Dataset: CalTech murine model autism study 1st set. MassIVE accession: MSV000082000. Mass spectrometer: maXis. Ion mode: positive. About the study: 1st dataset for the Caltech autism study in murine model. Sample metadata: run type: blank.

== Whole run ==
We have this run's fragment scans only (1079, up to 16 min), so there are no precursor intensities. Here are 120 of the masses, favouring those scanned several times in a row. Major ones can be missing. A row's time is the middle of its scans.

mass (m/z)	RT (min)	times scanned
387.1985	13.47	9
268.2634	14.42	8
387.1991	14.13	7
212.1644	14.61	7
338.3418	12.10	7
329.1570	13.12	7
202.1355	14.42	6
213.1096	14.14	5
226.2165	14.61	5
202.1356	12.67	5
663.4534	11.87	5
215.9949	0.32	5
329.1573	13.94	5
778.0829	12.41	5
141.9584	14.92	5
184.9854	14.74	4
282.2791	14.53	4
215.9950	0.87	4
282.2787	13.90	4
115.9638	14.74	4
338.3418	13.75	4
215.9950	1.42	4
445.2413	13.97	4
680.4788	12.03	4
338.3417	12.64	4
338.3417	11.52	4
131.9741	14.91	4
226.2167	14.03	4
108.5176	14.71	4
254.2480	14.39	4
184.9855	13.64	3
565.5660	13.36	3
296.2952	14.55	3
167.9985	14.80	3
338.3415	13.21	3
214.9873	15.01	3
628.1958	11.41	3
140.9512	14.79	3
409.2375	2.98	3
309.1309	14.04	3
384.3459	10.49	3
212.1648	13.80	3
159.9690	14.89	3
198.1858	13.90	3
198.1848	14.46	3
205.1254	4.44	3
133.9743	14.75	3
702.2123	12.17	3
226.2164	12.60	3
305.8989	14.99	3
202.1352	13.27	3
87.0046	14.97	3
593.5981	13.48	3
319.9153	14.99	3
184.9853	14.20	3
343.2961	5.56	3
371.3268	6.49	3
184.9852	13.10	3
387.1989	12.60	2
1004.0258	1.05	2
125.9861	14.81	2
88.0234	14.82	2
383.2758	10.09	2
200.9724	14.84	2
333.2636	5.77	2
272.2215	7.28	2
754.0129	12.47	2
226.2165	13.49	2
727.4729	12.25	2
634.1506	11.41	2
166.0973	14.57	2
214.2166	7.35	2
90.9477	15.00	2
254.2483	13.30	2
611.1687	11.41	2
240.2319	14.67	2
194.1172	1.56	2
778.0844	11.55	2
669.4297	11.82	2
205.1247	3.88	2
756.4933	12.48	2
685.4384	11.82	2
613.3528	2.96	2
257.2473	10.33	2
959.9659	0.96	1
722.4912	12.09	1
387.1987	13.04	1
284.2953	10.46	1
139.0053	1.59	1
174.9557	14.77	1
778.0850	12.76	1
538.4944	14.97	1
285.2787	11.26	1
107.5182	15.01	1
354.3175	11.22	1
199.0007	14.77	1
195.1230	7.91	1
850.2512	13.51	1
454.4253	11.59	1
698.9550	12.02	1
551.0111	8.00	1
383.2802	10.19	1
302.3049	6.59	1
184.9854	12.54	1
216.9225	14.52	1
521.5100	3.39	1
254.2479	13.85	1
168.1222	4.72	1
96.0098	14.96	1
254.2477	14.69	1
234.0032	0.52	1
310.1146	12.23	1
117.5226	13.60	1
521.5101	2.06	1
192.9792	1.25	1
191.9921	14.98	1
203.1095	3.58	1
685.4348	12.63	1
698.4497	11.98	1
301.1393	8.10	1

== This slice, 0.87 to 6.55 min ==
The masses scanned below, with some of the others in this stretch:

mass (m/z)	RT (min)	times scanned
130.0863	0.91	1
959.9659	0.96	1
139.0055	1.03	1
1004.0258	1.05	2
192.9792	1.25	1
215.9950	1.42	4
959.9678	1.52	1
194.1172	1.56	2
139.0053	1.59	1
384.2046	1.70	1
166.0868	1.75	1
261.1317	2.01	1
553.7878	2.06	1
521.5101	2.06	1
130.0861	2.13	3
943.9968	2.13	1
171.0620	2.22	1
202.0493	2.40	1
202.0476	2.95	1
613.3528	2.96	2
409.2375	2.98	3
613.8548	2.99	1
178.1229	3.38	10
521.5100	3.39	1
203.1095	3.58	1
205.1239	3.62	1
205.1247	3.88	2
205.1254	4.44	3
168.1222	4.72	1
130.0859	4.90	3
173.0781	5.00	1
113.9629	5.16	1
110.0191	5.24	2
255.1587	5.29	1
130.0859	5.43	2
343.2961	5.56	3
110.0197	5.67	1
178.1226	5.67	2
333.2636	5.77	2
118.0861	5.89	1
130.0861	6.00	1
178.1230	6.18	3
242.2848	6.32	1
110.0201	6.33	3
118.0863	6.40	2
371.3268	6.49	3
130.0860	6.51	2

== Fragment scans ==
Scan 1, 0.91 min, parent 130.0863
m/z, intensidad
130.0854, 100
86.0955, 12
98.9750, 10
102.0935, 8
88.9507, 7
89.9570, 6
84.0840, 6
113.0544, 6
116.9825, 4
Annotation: Composition C6H12NO2+; not identified further.

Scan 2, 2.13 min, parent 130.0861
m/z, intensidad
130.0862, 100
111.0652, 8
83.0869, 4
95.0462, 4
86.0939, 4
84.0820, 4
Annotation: Ion formula probably C6H12NO2+. A better scan would help confirm this.

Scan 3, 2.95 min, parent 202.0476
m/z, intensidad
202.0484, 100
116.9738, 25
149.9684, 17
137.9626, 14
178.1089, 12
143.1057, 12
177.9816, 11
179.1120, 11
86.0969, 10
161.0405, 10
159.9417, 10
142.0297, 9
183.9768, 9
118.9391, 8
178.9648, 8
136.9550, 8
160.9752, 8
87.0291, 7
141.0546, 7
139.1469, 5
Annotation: Unassigned.

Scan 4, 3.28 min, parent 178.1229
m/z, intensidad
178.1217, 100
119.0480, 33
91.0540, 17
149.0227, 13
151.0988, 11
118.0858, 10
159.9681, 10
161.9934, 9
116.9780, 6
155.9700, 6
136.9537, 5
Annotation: Ion C11H16NO+, likely [M+H]+ of C11H15NO; structure open.
Peak assignments:
- 178.1217 C11H16NO+ (precursor)
- 151.0988 C9H13NO+•
- 119.0480 C8H7O+ loss of C3H9N
- 91.0540 C7H7+ loss of C4H9NO

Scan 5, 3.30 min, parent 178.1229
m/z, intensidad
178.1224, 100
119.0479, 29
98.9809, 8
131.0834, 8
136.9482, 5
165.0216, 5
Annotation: Composition C11H16NO+; not identified further.
Peak assignments:
- 178.1224 C11H16NO+ (precursor)
- 119.0479 C8H7O+ loss of C3H9N

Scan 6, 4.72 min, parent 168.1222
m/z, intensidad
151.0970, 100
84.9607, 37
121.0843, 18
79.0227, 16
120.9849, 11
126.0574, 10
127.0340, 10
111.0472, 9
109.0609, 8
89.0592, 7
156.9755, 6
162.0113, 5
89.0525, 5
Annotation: [M+NH4]+ of C6H14O4; best candidate, uncertain: Triethylene glycol, OCCOCCOCCO. The call may need more than this one scan.
Chance of each structure for C6H14O4 [M+NH4]+:
- Triethylene glycol, OCCOCCOCCO (0.53)
- other (0.47)
Peak assignments:
- 151.0970 C6H15O4+ loss of NH3
- 121.0843 C5H13O3+ loss of CH5NO
- 89.0592 C4H9O2+

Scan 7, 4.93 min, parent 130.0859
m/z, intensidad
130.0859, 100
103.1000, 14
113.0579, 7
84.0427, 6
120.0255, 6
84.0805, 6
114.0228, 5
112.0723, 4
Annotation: Composition C6H12NO2+; not identified further. A better scan would help confirm this.

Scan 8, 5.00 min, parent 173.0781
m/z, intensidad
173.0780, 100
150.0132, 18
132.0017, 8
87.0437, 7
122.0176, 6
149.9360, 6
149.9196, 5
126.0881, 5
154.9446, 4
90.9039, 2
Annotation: Ion formula probably C6H14NaO4+. The call may need more than this one scan.

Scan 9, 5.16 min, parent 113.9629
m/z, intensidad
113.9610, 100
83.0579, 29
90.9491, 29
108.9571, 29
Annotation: Reads as iron adduct ion (FeC2H4NO+). A better scan would help confirm this.

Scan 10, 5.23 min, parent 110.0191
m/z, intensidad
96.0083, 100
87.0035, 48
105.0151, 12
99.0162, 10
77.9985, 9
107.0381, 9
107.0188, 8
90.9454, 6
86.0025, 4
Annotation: Likely inorganic or metal-containing ion. A better scan would help confirm this.

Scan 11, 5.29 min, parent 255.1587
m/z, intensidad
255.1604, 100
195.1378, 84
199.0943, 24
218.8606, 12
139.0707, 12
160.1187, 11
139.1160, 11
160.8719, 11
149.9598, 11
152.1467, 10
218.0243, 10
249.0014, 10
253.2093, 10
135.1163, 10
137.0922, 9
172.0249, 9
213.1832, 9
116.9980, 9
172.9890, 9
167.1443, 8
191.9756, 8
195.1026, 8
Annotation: Precursor loses C2H4O2 to 195.1378.

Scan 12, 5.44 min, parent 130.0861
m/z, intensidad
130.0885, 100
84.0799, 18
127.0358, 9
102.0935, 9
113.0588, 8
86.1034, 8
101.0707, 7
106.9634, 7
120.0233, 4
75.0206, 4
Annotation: Precursor loses NH3 to 113.0588, CH2O2 to 84.0799.

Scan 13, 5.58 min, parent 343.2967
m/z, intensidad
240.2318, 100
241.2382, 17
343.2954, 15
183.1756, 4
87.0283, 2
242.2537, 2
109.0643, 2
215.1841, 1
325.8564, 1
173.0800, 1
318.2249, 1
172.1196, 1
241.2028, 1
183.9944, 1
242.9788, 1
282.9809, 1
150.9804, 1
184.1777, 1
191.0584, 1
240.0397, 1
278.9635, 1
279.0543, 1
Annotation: Composition C19H39N2O3+; not identified further.
Peak assignments:
- 343.2954 C19H39N2O3+ (precursor)
- 240.2318 C15H30NO+ loss of C4H9NO2

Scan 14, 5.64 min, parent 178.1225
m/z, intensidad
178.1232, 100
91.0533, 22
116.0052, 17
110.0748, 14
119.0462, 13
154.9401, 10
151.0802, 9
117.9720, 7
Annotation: Composition C11H16NO+; not identified further.

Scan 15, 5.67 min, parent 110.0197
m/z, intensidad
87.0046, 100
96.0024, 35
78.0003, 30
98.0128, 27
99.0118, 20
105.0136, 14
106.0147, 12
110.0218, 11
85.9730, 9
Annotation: Likely inorganic or metal-containing ion. A better scan would help confirm this.

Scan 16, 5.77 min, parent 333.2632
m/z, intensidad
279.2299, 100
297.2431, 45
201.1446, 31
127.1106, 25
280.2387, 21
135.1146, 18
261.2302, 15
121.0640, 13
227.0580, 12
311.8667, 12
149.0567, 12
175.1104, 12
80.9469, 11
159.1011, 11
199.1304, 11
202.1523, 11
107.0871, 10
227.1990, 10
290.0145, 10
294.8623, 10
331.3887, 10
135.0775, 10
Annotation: Ion C18H37O5+, likely [M+H]+ of C18H36O5; structure open.
Chance of each structure for C18H36O5 [M+H]+:
- Isophloionolic acid, O=C(O)CCCCCCCC(O)C(O)CCCCCCCCO (0.10)
- 18,18,18-trihydroxyoctadecanoic acid, O=C(O)CCCCCCCCCCCCCCCCC(O)(O)O (0.08)
- 9,10,13-trihydroxystearic acid, CCCCCC(O)CCC(O)C(O)CCCCCCCC(=O)O (0.07)
- 9,10,12-trihydroxyoctadecanoic acid, CCCCCCC(O)CC(O)C(O)CCCCCCCC(=O)O (0.06)
- other (0.69)
Peak assignments:
- 297.2431 C18H33O3+ loss of 2 H2O
- 279.2299 C18H31O2+ loss of 3 H2O
- 227.1990 C14H27O2+ loss of C4H10O3
- 175.1104 C12H15O+
- 159.1011 C8H15O3+ loss of C10H22O2
- 127.1106 C8H15O+
- 121.0640 C8H9O+

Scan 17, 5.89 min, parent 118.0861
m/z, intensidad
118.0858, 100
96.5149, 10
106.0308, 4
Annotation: Ion formula probably C5H12NO2+. A better scan would help confirm this.

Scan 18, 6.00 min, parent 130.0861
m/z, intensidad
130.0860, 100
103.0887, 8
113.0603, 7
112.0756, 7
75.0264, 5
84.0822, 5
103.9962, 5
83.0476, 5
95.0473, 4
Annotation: Composition C6H12NO2+; not identified further.

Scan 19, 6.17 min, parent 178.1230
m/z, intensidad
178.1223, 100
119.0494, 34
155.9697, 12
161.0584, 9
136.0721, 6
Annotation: Composition C11H16NO+; not identified further.
Peak assignments:
- 178.1223 C11H16NO+ (precursor)
- 119.0494 C8H7O+ loss of C3H9N

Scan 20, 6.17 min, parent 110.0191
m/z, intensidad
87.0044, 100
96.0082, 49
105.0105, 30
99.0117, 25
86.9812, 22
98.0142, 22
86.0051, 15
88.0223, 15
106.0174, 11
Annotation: Likely inorganic or metal-containing ion. A better scan would help confirm this.

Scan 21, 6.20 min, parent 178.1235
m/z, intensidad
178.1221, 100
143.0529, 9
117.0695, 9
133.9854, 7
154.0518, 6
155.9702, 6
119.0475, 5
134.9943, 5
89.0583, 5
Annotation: Composition C11H16NO+; not identified further. A better scan would help confirm this.

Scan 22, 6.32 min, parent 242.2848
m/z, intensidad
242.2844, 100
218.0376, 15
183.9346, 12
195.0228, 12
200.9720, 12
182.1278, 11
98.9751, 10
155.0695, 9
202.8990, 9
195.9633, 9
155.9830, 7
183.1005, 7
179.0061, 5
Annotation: Ion formula probably C16H36N+. A better scan would help confirm this.

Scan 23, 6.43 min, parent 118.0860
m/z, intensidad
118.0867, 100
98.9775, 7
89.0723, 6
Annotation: Ion formula probably C5H12NO2+.

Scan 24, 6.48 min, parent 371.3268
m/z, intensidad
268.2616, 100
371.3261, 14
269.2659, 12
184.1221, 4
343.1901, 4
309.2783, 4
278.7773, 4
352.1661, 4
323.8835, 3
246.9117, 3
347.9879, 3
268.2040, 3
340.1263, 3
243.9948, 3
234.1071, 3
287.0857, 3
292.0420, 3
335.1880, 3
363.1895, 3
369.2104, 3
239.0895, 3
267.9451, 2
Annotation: Composition C21H43N2O3+; not identified further. A better scan would help confirm this.
Peak assignments:
- 371.3261 C21H43N2O3+ (precursor)
- 268.2616 C17H34NO+ loss of C4H9NO2

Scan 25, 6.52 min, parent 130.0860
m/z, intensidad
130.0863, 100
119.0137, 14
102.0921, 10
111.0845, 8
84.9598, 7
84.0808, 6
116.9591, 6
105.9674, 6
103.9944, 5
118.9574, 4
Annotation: Ion C6H12NO2+, likely [M+H]+ of C6H11NO2; structure open.

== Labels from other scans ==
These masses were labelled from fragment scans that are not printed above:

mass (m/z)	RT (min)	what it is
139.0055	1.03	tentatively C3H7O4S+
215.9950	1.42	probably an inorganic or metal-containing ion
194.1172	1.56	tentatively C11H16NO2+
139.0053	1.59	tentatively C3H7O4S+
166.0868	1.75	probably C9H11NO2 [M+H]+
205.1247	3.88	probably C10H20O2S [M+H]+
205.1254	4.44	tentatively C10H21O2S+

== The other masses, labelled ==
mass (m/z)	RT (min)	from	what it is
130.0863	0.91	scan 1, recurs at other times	probably C6H12NO2+ (perhaps background, or a peak's tail)
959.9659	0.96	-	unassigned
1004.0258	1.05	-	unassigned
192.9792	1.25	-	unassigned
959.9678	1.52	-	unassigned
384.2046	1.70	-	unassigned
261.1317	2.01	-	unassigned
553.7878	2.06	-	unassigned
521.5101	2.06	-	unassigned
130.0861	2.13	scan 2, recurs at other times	tentatively C6H12NO2+ (perhaps background, or a peak's tail)
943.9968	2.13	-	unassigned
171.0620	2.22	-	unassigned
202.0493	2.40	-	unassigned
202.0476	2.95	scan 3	unassigned
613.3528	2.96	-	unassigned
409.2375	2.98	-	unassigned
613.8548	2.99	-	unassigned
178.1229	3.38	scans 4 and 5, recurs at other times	probably C11H15NO [M+H]+ (perhaps background, or a peak's tail)
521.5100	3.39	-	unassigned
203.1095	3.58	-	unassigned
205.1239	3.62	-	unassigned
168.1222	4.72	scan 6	tentatively Triethylene glycol, C6H14O4 [M+NH4]+, usually a lab contaminant
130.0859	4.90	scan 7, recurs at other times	probably C6H12NO2+ (perhaps background, or a peak's tail)
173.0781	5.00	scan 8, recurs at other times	tentatively C6H14NaO4+ (perhaps background, or a peak's tail)
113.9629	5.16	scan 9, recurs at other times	probably an iron adduct ion (perhaps background, or a peak's tail)
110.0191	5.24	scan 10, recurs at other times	probably an inorganic or metal-containing ion (perhaps background, or a peak's tail)
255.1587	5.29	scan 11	unassigned
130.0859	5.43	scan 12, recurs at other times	unassigned (perhaps background, or a peak's tail)
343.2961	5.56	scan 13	C19H39N2O3+
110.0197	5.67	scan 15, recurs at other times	probably an inorganic or metal-containing ion (perhaps background, or a peak's tail)
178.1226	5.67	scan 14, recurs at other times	probably C11H16NO+ (perhaps background, or a peak's tail)
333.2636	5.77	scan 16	probably C18H36O5 [M+H]+
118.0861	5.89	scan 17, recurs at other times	tentatively C5H12NO2+ (perhaps background, or a peak's tail)
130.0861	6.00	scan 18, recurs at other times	probably C6H12NO2+ (perhaps background, or a peak's tail)
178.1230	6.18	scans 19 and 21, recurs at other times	C11H16NO+ (perhaps background, or a peak's tail)
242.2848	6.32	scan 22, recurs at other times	tentatively C16H36N+ (perhaps background, or a peak's tail)
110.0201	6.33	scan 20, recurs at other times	probably an inorganic or metal-containing ion (perhaps background, or a peak's tail)
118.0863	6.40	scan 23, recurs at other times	tentatively C5H12NO2+ (perhaps background, or a peak's tail)
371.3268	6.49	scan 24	probably C21H43N2O3+
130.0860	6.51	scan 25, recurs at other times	probably C6H11NO2 [M+H]+ (perhaps background, or a peak's tail)